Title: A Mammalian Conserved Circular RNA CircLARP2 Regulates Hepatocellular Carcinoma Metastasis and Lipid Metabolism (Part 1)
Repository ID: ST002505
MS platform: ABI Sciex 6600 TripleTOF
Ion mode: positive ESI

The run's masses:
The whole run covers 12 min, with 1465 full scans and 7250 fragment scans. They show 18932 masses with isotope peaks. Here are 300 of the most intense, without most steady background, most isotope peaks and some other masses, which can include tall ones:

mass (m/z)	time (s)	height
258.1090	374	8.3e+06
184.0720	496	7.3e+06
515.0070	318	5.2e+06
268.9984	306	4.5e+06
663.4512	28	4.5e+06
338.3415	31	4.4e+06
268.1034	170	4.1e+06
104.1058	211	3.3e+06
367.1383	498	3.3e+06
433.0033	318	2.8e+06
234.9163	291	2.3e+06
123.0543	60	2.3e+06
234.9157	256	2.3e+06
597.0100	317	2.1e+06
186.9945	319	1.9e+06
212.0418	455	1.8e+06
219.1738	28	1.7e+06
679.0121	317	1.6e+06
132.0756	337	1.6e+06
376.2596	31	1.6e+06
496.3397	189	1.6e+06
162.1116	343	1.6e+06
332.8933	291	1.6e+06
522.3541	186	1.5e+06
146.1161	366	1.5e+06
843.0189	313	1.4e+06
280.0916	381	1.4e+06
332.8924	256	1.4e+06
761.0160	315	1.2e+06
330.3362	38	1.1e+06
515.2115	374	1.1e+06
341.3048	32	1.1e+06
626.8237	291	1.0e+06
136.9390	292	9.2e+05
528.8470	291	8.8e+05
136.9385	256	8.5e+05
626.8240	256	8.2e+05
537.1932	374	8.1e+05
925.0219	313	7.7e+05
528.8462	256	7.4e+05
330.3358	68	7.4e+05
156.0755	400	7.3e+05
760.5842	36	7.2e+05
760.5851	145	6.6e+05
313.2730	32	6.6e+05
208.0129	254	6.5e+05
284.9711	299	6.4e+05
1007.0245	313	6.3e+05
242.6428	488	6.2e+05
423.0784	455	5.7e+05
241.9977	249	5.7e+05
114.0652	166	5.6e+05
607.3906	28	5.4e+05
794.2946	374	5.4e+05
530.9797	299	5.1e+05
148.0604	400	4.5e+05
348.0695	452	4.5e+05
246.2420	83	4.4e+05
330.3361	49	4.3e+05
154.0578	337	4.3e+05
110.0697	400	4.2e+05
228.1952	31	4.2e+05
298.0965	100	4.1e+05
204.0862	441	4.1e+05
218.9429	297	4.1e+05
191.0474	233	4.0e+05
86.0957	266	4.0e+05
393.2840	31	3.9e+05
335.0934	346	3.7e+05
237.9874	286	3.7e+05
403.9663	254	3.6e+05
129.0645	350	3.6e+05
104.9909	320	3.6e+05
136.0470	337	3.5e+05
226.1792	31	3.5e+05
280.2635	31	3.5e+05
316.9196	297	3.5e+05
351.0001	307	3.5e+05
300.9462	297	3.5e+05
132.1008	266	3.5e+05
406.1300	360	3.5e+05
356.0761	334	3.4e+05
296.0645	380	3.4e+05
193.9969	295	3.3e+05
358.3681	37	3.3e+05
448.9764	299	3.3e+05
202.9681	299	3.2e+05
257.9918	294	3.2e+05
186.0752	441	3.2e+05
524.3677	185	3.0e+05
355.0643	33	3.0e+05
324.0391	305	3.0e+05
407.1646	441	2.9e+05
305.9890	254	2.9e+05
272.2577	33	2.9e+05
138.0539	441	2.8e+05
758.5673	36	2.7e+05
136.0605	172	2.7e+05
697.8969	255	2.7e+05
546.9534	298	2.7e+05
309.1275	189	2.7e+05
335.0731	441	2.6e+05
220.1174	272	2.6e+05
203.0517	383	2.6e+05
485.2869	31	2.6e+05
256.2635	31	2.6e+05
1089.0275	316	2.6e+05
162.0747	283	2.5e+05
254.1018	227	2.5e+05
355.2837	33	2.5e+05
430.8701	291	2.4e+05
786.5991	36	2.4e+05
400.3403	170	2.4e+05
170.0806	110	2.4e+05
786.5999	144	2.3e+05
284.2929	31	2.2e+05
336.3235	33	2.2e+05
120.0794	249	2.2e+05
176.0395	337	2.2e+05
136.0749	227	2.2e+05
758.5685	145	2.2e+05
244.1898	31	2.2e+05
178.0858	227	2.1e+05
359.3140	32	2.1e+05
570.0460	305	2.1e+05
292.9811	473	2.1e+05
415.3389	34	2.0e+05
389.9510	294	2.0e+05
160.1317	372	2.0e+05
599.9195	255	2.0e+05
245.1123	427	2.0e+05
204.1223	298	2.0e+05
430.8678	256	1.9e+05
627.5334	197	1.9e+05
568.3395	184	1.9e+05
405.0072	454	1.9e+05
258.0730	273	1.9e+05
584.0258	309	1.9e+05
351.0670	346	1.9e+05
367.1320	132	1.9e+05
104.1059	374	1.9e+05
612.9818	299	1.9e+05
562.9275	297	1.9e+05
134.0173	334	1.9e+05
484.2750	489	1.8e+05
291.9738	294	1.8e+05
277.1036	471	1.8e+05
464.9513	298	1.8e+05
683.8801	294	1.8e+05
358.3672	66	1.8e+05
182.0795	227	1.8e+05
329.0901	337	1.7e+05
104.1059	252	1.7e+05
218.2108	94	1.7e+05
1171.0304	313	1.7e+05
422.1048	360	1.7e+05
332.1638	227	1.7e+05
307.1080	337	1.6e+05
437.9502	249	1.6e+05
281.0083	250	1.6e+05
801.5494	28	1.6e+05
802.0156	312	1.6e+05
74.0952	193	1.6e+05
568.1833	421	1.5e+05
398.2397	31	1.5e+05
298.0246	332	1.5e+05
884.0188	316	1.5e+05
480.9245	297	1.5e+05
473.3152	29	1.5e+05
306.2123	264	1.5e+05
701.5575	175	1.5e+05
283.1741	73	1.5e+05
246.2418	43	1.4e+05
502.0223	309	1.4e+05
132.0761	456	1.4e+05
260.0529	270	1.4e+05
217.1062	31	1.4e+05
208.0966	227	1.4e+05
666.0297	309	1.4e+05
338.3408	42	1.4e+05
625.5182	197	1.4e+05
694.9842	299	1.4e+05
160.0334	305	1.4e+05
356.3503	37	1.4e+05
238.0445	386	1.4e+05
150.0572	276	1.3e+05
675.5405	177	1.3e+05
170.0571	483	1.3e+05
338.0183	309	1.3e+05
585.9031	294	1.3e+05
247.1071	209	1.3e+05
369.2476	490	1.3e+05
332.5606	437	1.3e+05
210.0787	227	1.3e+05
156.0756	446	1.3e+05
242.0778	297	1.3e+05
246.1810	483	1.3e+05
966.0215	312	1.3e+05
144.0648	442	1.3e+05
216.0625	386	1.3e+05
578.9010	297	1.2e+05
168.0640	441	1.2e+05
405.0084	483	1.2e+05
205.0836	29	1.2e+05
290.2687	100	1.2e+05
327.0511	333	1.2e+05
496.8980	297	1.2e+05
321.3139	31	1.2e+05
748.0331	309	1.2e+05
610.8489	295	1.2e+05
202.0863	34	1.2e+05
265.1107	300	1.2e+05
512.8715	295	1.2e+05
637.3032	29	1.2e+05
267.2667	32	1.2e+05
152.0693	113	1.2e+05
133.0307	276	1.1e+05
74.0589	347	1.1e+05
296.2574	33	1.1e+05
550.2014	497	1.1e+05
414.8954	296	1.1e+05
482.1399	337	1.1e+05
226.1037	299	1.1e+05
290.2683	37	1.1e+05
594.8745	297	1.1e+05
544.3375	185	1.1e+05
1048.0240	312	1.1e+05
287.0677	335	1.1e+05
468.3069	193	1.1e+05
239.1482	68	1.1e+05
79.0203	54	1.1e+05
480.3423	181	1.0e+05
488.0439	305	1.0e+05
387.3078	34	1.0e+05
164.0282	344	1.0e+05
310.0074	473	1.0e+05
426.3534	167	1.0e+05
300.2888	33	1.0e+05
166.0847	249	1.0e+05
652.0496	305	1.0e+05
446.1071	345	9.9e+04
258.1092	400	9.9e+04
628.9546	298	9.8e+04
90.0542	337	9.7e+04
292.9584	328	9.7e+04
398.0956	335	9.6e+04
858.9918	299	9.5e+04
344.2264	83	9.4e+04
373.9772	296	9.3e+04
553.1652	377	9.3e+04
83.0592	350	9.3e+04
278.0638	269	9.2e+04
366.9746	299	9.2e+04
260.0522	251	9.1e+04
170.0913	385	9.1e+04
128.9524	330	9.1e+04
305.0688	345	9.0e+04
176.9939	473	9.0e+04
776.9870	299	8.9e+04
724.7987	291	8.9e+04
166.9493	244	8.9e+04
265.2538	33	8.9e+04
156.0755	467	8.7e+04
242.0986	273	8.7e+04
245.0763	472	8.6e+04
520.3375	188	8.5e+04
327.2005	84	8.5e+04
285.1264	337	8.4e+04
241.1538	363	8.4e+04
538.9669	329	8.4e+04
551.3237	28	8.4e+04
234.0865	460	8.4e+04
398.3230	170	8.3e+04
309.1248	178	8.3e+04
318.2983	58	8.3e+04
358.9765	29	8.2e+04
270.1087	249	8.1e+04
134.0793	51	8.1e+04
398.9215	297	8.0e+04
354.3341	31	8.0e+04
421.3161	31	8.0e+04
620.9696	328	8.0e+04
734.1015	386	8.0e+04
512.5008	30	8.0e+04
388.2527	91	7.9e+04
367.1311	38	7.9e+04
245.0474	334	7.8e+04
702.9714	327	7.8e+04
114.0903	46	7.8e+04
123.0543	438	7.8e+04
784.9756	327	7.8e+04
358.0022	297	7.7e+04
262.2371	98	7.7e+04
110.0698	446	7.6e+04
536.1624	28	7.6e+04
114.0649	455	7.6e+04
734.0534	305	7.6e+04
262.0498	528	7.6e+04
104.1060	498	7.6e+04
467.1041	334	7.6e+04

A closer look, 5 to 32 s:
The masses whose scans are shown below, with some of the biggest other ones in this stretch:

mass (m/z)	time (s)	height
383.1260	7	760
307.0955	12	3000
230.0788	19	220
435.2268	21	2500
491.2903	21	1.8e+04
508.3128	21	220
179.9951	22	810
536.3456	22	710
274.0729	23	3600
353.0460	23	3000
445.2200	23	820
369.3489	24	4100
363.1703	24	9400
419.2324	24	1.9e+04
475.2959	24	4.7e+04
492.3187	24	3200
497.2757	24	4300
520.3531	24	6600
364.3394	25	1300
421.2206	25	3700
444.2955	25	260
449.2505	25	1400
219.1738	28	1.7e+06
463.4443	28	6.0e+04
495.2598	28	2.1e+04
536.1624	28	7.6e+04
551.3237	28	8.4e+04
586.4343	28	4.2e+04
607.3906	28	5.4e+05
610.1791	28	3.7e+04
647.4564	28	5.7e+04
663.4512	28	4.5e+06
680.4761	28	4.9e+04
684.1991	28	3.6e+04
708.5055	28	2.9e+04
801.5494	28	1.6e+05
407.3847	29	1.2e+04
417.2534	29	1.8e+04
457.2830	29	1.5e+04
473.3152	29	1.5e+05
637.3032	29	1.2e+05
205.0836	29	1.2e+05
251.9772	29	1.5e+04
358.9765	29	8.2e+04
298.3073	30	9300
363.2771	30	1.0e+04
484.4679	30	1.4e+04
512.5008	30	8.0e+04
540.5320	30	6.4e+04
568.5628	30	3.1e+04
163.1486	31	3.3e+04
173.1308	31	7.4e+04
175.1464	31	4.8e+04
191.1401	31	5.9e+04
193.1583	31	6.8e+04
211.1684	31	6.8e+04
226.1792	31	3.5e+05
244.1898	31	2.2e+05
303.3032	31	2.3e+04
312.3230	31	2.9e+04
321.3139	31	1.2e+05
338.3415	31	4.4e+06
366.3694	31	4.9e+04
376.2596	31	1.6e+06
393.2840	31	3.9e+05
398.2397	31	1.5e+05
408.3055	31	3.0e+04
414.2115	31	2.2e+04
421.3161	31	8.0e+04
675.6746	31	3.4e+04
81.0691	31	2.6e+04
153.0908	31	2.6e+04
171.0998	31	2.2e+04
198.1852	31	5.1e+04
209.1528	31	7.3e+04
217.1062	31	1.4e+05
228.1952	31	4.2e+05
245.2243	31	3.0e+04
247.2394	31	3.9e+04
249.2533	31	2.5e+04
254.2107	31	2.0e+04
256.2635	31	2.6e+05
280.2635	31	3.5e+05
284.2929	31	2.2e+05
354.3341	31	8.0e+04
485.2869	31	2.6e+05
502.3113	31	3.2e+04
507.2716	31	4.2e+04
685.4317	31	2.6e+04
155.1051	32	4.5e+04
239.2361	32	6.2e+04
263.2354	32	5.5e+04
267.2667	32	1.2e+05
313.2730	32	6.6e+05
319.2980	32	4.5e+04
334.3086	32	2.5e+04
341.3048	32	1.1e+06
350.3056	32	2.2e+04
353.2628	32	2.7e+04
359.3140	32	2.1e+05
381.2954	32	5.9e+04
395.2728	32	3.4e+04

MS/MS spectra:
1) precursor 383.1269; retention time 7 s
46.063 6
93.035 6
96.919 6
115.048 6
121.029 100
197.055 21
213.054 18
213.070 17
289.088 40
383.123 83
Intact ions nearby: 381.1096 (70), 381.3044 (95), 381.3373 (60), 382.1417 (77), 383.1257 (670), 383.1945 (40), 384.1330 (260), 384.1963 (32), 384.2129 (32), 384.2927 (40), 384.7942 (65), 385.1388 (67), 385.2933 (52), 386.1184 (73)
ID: Tentative formulas, best first: C17H23N2O6S+, score 0.19.

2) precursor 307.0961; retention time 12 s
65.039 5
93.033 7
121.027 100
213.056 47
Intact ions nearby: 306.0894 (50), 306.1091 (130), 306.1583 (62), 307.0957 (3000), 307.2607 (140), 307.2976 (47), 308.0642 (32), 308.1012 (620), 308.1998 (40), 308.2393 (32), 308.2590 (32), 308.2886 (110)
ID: Likely formula C19H14O4 ([M+H]+, ion C19H15O4+). Confidence 0.80.
Ranked candidates for C19H14O4 [M+H]+: O=C(c1ccc(O)cc1)c1ccc(O)cc1-c1ccc(O)cc1: 12%; other: 88%
Peak formulas, by exact mass: 65.039: C5H5+; 93.033: C6H5O+; 121.027: C7H5O2+; 213.056: C13H9O3+

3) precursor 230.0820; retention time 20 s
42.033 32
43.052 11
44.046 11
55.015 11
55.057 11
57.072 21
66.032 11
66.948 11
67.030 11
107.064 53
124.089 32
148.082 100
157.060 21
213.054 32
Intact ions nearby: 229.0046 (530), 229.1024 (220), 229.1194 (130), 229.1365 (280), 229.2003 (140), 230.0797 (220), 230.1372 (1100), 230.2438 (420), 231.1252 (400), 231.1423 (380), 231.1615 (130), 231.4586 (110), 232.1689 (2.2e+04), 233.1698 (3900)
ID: Small ions: 67.030 C3H3N2+, 42.033 C2H4N+. The spectrum may be mixed.

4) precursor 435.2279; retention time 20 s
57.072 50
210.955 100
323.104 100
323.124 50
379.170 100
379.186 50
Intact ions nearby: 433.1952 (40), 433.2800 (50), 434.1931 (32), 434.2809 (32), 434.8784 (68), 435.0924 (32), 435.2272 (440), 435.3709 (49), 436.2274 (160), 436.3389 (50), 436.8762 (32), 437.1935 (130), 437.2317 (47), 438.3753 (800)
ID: Best ion formula, uncertain: C26H31N2O4+. Some main peaks are unassigned, so the spectrum may be mixed.

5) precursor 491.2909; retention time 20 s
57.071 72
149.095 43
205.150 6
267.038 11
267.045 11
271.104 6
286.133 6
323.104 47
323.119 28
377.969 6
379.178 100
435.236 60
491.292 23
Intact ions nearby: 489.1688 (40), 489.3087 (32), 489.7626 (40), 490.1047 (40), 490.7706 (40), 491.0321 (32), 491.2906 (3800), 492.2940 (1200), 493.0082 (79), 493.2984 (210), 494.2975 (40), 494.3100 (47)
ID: Composition C28H44O5P+; not identified further. A better scan would help confirm this.

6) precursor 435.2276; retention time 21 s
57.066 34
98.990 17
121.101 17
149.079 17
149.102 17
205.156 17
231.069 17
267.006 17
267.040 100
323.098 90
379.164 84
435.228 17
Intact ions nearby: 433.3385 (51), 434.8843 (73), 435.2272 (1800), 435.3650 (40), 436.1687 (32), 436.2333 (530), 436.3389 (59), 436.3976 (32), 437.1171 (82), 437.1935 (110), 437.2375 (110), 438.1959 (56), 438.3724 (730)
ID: Precursor loses C4H8 to 379.164. Small ions: 121.101 C9H13+.

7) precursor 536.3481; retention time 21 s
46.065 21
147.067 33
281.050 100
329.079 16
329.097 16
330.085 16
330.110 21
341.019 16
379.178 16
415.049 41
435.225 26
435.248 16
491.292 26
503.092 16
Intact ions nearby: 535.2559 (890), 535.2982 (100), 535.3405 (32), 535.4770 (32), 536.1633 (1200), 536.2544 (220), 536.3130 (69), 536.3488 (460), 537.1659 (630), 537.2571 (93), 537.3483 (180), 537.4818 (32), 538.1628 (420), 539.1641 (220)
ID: Small ions: 46.065 C2H8N+. The spectrum may be mixed.

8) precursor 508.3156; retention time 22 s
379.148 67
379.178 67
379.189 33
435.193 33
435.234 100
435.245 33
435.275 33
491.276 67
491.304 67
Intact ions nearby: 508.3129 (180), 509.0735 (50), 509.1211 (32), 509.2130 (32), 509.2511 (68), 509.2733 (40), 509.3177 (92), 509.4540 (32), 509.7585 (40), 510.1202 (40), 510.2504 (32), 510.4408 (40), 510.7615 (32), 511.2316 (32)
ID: Best ion formula, uncertain: C28H47NO5P+. Another ion of the same compound would help confirm this. Some main peaks are unassigned, so the spectrum may be mixed.

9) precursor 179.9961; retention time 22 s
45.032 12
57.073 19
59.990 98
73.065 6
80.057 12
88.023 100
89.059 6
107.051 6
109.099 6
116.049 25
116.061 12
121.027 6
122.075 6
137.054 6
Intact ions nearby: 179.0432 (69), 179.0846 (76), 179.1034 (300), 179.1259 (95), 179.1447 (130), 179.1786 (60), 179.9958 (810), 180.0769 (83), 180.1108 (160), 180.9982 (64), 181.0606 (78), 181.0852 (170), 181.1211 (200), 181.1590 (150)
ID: Small ions: 45.032 C2H5O+.

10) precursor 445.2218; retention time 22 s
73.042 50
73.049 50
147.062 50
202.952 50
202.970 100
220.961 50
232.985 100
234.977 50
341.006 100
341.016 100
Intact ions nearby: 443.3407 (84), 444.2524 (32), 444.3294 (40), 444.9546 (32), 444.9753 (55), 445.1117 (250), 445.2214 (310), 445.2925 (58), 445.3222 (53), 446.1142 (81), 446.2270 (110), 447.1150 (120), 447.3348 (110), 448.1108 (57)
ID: Best ion formula, uncertain: C20H38NaO7S+. Another ion of the same compound would help confirm this. Some main peaks are unassigned, so the spectrum may be mixed. The spectrum may be mixed.

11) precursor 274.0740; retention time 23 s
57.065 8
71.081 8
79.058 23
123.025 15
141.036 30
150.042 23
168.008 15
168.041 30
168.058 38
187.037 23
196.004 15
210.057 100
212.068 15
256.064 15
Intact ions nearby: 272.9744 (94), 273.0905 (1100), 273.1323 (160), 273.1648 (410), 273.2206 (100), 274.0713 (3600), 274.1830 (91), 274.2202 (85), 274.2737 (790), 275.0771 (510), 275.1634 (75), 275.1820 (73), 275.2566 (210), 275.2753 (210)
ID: Precursor loses H2O to 256.064, CH2O2 + H2O to 210.057.

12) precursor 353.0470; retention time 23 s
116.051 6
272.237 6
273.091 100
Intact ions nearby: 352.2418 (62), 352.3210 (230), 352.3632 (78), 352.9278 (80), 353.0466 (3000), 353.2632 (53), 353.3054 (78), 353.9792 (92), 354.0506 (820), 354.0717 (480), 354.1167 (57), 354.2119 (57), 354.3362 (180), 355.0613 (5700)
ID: Precursor loses SO3 to 273.091. Tentative formulas, best first: C11H17N2O7S2+, score 0.08.

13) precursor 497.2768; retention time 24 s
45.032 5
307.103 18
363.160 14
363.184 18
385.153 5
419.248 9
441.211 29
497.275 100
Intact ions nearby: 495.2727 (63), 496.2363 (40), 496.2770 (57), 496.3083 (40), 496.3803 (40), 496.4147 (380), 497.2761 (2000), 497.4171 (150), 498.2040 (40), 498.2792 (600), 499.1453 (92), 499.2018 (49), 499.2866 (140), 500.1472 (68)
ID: Composition C28H43NaO4P+; not identified further. Another ion of the same compound would help confirm this.

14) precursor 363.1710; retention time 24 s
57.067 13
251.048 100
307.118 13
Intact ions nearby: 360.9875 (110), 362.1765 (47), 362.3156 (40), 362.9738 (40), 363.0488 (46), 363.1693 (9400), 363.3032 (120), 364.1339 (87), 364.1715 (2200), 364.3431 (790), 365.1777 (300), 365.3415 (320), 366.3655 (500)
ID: [M+H]+ of C20H27O4P, probably 2-Ethylhexyl diphenyl phosphate, CCCCC(CC)COP(=O)(Oc1ccccc1)Oc1ccccc1. A better scan would help confirm this. Confidence 0.81.
Ranked candidates for C20H27O4P [M+H]+: 2-Ethylhexyl diphenyl phosphate, CCCCC(CC)COP(=O)(Oc1ccccc1)Oc1ccccc1: 81%; octyl diphenyl phosphate, CCCCCCCCOP(=O)(Oc1ccccc1)Oc1ccccc1: 4%; other: 15%
Peak formulas, by exact mass: 251.048: C12H12O4P+ (piece *OP(=O)(Oc1ccccc1)Oc1ccccc1)

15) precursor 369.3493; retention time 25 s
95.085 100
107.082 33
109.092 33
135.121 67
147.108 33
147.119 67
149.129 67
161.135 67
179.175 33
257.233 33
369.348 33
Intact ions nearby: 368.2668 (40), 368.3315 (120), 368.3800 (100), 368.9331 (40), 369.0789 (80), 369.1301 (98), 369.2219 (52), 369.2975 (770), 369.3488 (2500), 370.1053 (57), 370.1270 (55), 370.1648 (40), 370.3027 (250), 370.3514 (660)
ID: Best ion formula, uncertain: C27H45+. Some main peaks are unassigned, so the spectrum may be mixed.

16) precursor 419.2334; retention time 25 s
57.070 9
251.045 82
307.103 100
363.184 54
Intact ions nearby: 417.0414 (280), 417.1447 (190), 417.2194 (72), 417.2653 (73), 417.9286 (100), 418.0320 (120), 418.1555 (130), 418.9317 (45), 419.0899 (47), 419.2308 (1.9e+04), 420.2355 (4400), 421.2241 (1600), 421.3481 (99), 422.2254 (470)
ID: Composition C24H36O4P+; not identified further. Possibly formed in the source.

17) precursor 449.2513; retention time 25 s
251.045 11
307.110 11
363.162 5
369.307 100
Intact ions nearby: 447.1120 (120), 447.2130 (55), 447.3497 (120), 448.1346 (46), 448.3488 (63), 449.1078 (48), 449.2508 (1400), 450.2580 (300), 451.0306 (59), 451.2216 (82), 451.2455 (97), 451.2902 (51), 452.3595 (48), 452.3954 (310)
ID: Composition C20H42NaO7S+; not identified further. Another ion of the same compound would help confirm this. Some main peaks are unassigned, so the spectrum may be mixed.

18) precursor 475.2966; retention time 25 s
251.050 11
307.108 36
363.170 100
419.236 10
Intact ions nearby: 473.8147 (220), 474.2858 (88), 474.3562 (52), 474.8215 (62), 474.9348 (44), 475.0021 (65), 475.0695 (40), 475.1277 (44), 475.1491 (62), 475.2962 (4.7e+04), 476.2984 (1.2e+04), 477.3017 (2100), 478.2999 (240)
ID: Comes out with scan 13, and together they fit one molecule, C28H43O4P, as [M+Na]+ there and [M+H]+ here. [M+H]+ of C28H43O4P; best candidate, uncertain: bis(2,4-ditert-butylphenyl) hydrogen phosphate, CC(C)(C)c1ccc(OP(=O)(O)Oc2ccc(C(C)(C)C)cc2C(C)(C)C)c(C(C)(C)C)c1. Confidence 0.59.
Ranked candidates for C28H43O4P [M+H]+: bis(2,4-ditert-butylphenyl) hydrogen phosphate, CC(C)(C)c1ccc(OP(=O)(O)Oc2ccc(C(C)(C)C)cc2C(C)(C)C)c(C(C)(C)C)c1: 59%; other: 41%
Peak formulas, by exact mass: 307.108: C16H20O4P+; 363.170: C20H28O4P+; 419.236: C24H36O4P+

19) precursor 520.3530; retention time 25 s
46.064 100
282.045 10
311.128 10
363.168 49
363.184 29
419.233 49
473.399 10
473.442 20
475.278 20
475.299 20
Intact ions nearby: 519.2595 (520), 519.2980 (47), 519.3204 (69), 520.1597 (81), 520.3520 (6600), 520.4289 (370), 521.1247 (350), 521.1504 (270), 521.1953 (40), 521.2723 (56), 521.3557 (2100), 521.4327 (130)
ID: Small ions: 46.064 C2H8N+. Tentative formulas, best first: C32H46N3O3+, score 0.09.

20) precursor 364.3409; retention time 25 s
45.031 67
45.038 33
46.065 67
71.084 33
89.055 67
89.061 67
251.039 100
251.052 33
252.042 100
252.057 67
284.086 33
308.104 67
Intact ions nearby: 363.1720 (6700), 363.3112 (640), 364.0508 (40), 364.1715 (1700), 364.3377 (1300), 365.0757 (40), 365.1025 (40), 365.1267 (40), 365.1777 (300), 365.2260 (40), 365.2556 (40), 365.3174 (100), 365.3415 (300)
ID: Best ion formula, uncertain: C20H46NO4+. Another ion of the same compound would help confirm this. Some main peaks are unassigned, so the spectrum may be mixed. The spectrum may be mixed.

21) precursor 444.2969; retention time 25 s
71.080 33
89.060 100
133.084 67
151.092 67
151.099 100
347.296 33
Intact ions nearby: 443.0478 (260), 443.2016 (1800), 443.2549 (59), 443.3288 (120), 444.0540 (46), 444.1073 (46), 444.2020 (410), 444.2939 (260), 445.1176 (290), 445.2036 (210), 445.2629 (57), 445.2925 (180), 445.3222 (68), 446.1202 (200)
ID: Composition C20H46NO7S+; not identified further. A better scan would help confirm this. Confidence 0.94. The spectrum may be mixed.
Peak formulas, by exact mass: 89.060: C4H9O2+

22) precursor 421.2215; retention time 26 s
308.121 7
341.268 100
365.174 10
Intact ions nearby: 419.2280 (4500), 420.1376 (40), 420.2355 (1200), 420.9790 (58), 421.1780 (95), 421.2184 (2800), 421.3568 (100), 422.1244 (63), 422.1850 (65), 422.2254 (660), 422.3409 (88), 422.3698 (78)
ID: Tentatively 2-[2-(2-dodecoxyethoxy)ethoxy]ethyl hydrogen sulfate, CCCCCCCCCCCCOCCOCCOCCOS(=O)(=O)O or a related isomer (C18H38O7S, [M+Na]+). Another ion of the same compound would help confirm this. Confidence 0.63.
Peak formulas, by exact mass: 341.268: C18H38NaO4+

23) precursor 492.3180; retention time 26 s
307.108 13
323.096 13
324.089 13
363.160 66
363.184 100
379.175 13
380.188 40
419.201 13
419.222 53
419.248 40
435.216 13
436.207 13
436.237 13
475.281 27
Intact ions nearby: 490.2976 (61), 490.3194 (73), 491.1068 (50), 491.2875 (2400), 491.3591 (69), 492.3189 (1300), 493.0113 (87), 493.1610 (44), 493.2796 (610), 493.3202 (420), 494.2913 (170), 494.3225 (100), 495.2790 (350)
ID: Elutes with scan 18, and the two masses fit one molecule, C28H43O4P, as [M+H]+ there and [M+NH4]+ here. That would make the ion C28H47NO4P+.

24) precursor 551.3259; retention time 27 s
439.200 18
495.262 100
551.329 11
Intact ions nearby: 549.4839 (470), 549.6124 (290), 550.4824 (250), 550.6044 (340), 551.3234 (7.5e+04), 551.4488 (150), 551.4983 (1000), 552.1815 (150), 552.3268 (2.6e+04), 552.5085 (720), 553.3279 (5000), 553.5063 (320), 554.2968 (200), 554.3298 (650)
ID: Likely formula C34H47O4P ([M+H]+, ion C34H48O4P+). Confidence 0.75.
Ranked candidates for C34H47O4P [M+H]+: bis(2,4-ditert-butylphenyl) phenyl phosphate, CC(C)(C)c1ccc(OP(=O)(Oc2ccccc2)Oc2ccc(C(C)(C)C)cc2C(C)(C)C)c(C(C)(C)C)c1: 28%; CC(C)(C)c1ccc(OP(=O)(Oc2ccc(C(C)(C)C)cc2)Oc2ccc(C(C)(C)C)cc2C(C)(C)C)cc1 (in silico): 3%; other: 69%
Peak formulas, by exact mass: 439.200: C26H32O4P+; 495.262: C30H40O4P+; 551.329: precursor

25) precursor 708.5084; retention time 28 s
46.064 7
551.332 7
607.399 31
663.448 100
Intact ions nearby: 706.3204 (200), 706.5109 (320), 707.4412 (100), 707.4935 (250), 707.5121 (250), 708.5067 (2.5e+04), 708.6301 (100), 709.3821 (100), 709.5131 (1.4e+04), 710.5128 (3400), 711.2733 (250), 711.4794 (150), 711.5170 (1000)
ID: Precursor loses C2H7N to 663.448. Small ions: 46.064 C2H8N+.

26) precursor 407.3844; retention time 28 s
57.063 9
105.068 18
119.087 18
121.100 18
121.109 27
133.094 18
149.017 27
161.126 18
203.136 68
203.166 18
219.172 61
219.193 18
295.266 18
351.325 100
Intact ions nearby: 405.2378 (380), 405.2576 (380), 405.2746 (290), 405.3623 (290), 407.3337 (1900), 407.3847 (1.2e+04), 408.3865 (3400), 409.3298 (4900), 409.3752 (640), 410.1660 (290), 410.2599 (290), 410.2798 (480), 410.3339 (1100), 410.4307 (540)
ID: Unassigned.

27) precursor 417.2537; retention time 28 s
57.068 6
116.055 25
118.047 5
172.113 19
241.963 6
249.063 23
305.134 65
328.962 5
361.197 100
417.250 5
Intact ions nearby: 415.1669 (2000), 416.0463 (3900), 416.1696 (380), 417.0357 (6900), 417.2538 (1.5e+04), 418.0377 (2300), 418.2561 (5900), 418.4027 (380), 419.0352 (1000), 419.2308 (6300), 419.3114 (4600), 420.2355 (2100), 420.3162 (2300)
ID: Composition C25H38O3P+; not identified further. A better scan would help confirm this. Some main peaks are unassigned, so the spectrum may be mixed.

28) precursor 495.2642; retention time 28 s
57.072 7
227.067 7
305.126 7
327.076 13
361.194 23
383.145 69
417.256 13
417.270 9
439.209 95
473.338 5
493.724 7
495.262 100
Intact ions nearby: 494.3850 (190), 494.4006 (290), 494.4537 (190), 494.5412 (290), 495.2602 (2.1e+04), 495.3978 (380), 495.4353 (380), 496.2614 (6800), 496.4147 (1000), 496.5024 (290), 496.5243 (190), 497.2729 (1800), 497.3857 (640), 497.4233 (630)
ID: Comes out with scan 24, which has this ion among its fragments, so it may be a piece formed before the scan. From this scan alone: Composition C30H40O4P+; not identified further. A better scan would help confirm this. Some main peaks are unassigned, so the spectrum may be mixed.

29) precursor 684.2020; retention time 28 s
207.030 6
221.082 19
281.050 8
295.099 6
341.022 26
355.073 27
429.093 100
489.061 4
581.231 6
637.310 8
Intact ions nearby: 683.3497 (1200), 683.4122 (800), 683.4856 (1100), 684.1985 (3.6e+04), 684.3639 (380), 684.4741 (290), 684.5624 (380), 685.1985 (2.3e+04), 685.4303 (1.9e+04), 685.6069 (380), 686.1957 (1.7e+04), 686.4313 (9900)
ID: Likely siloxane background ion. Confidence 0.95.

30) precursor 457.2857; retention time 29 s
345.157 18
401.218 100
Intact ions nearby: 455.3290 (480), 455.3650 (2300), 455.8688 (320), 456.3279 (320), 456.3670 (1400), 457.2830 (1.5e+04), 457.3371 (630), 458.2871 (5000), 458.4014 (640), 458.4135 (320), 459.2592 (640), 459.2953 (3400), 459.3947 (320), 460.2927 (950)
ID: Composition C28H42O3P+; not identified further. Another ion of the same compound would help confirm this. Some main peaks are unassigned, so the spectrum may be mixed.

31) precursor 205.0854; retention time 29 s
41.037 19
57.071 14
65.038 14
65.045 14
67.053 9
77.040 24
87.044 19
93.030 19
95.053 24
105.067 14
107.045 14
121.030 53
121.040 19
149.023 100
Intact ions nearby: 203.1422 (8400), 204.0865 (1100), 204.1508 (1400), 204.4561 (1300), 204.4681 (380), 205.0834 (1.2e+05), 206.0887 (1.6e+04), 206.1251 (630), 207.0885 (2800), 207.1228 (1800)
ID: Composition C12H13O3+; not identified further. Some main peaks are unassigned, so the spectrum may be mixed.

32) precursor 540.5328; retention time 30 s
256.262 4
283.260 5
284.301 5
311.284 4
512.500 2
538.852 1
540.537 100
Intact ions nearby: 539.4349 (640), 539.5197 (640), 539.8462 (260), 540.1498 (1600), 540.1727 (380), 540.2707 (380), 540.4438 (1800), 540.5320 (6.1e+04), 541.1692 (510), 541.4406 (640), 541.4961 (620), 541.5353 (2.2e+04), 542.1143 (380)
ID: Composition C34H70NO3+; not identified further. A better scan would help confirm this.

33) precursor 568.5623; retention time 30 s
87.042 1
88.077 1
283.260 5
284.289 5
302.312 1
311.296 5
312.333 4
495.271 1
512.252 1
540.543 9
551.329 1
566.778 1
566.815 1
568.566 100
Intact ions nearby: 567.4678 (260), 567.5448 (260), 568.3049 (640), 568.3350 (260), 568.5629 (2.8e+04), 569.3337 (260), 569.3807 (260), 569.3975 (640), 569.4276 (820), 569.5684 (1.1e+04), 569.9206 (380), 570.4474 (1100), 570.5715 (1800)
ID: Composition C36H74NO3+; not identified further. A better scan would help confirm this. Confidence 0.97.
Peak formulas, by exact mass: 87.042: C4H7O2+; 311.296: C20H39O2+; 568.566: precursor

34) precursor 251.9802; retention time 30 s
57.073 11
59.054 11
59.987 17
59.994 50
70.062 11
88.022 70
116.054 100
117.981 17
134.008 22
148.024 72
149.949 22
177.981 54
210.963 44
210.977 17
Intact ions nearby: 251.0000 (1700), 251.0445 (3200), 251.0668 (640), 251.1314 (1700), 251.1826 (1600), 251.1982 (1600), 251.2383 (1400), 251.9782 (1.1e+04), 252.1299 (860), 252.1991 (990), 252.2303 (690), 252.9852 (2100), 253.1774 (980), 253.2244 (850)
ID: Precursor loses C2H2O3 to 177.981.

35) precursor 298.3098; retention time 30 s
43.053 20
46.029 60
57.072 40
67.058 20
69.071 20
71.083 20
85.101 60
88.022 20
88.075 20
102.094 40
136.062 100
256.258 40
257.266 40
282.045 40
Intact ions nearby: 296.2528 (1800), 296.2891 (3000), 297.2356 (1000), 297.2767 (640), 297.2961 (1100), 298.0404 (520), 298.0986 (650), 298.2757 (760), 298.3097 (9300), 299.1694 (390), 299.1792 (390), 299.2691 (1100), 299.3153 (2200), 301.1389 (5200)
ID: Small ions: 88.075 C4H10NO+, 85.101 C6H13+, 69.071 C5H9+, 43.053 C3H7+.

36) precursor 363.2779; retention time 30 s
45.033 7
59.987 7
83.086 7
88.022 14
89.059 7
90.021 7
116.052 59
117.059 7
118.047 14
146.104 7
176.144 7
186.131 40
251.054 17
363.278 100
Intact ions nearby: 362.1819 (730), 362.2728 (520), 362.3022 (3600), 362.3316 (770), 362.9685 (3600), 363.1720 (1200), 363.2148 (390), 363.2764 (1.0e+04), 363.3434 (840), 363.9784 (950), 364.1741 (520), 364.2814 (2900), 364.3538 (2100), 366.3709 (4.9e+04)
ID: Small ions: 89.059 C4H9O2+, 83.086 C6H11+, 45.033 C2H5O+.

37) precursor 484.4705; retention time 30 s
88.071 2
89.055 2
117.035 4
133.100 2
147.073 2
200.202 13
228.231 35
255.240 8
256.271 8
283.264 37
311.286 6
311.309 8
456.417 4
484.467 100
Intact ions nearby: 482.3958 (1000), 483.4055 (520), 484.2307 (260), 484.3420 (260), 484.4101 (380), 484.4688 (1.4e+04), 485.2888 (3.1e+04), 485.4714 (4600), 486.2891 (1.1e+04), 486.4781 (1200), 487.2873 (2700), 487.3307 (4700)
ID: Tentative formulas, best first: C30H62NO3+, score 0.46.

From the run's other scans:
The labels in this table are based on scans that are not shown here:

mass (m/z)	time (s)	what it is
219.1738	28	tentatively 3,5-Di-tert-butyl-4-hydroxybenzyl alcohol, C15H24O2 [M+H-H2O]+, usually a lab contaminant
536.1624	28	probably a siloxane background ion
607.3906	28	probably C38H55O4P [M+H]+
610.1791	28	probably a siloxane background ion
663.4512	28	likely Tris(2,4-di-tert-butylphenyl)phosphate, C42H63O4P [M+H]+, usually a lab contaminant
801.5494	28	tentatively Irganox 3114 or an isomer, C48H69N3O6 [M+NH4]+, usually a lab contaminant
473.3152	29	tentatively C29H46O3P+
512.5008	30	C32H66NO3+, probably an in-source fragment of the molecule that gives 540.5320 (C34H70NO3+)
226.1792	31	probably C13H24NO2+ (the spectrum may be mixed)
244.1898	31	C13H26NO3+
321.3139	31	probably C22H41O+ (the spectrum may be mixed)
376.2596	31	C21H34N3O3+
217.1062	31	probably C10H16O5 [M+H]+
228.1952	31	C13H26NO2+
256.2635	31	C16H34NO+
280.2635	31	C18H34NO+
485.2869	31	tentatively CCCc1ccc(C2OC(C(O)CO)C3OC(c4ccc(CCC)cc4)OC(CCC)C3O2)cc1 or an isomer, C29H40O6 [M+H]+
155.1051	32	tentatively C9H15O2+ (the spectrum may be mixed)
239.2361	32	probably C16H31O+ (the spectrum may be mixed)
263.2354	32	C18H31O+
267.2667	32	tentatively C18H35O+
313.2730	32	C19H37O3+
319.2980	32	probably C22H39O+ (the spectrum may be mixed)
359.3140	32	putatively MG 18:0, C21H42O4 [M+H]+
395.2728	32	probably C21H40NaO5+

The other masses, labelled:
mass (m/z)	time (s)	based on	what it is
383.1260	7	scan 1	not assigned
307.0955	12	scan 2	probably C19H14O4 [M+H]+
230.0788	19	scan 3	not assigned
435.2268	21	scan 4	tentatively C26H31N2O4+ (the spectrum may be mixed)
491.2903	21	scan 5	probably C28H44O5P+
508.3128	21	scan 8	tentatively C28H47NO5P+ (the spectrum may be mixed)
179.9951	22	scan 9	not assigned
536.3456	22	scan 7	not assigned
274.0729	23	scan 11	not assigned
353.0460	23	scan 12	not assigned
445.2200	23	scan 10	tentatively C20H38NaO7S+ (the spectrum may be mixed)
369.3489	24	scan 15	tentatively C27H45+ (the spectrum may be mixed)
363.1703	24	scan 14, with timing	likely 2-Ethylhexyl diphenyl phosphate, C20H27O4P [M+H]+, usually a lab contaminant, though it may just be an in-source fragment of the molecule that gives 475.2959 (C28H43O4P), usually a lab contaminant
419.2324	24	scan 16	probably C24H36O4P+
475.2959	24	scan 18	tentatively bis(2,4-ditert-butylphenyl) hydrogen phosphate, C28H43O4P [M+H]+, usually a lab contaminant
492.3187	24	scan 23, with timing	probably [M+NH4]+ of the molecule that gives 475.2959 (C28H43O4P), usually a lab contaminant
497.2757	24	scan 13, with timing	probably [M+Na]+ of the molecule that gives 475.2959 (C28H43O4P), usually a lab contaminant
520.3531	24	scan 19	not assigned
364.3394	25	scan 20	tentatively C20H46NO4+ (the spectrum may be mixed)
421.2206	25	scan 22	tentatively 2-[2-(2-dodecoxyethoxy)ethoxy]ethyl hydrogen sulfate or an isomer, C18H38O7S [M+Na]+, usually a lab contaminant
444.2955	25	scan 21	probably C20H46NO7S+ (the spectrum may be mixed)
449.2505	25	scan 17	probably C20H42NaO7S+ (the spectrum may be mixed)
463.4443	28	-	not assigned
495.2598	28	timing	probably an in-source fragment of the molecule that gives 551.3237 (C34H47O4P)
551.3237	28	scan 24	probably C34H47O4P [M+H]+
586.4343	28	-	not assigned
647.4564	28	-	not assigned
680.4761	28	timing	probably [M+NH4]+ of the molecule that gives 663.4512 (likely Tris(2,4-di-tert-butylphenyl)phosphate), usually a lab contaminant
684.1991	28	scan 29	probably a siloxane background ion
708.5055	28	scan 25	not assigned
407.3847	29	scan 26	not assigned
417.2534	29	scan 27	probably C25H38O3P+ (the spectrum may be mixed)
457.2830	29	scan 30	probably C28H42O3P+ (the spectrum may be mixed)
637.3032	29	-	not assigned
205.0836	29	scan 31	probably C12H13O3+ (the spectrum may be mixed)
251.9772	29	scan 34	not assigned
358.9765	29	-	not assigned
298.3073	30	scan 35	not assigned
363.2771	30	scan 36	not assigned
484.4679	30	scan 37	not assigned
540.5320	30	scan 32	probably C34H70NO3+
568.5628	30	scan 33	probably C36H74NO3+
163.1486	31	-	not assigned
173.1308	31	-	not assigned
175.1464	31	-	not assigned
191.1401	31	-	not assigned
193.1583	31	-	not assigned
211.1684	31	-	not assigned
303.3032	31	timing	probably [M+H-H2O]+ of the molecule that gives 321.3139 (C22H40O)
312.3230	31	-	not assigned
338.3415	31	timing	probably [M+NH4]+ of the molecule that gives 321.3139 (C22H40O)
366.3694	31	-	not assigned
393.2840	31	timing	probably [M+NH4]+ of the molecule that gives 376.2596 (C21H33N3O3)
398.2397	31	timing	probably [M+Na]+ of the molecule that gives 376.2596 (C21H33N3O3)
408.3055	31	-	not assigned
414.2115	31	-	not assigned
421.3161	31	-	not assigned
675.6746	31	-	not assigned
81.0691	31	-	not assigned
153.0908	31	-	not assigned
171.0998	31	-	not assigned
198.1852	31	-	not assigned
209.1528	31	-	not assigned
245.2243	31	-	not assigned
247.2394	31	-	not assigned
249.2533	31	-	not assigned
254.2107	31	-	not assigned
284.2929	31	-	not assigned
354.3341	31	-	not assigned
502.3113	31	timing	probably [M+NH4]+ of the molecule that gives 485.2869 (C29H40O6)
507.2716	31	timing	probably [M+Na]+ of the molecule that gives 485.2869 (C29H40O6)
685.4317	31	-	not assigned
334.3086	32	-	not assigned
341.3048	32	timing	probably [M+H-H2O]+ of the molecule that gives 359.3140 (putatively MG 18:0)
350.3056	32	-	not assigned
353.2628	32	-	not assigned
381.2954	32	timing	probably [M+Na]+ of the molecule that gives 359.3140 (putatively MG 18:0)

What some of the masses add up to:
- At 24 s, 3 masses probably come from one molecule, tentatively bis(2,4-ditert-butylphenyl) hydrogen phosphate (C28H43O4P), usually a lab contaminant: 475.2959 [M+H]+, 497.2757 [M+Na]+ and 492.3187 [M+NH4]+.
- At 28 s, 2 masses probably come from one molecule, likely Tris(2,4-di-tert-butylphenyl)phosphate (C42H63O4P), usually a lab contaminant: 663.4512 [M+H]+ and 680.4761 [M+NH4]+.
- At 28 s, 2 masses probably come from one molecule, C34H47O4P: 551.3237 [M+H]+ and 495.2598 fragment.
- At 31 s, 3 masses probably come from one molecule, C21H33N3O3: 376.2596 [M+H]+, 398.2397 [M+Na]+ and 393.2840 [M+NH4]+.
- At 31 s, 3 masses probably come from one molecule, C22H40O: 321.3139 [M+H]+, 338.3415 [M+NH4]+ and 303.3032 [M+H-H2O]+.
- At 31 s, 3 masses probably come from one molecule, tentatively CCCc1ccc(C2OC(C(O)CO)C3OC(c4ccc(CCC)cc4)OC(CCC)C3O2)cc1 or an isomer (C29H40O6): 485.2869 [M+H]+, 507.2716 [M+Na]+ and 502.3113 [M+NH4]+.
- At 32 s, 3 masses probably come from one molecule, putatively MG 18:0 (C21H42O4): 359.3140 [M+H]+, 381.2954 [M+Na]+ and 341.3048 [M+H-H2O]+.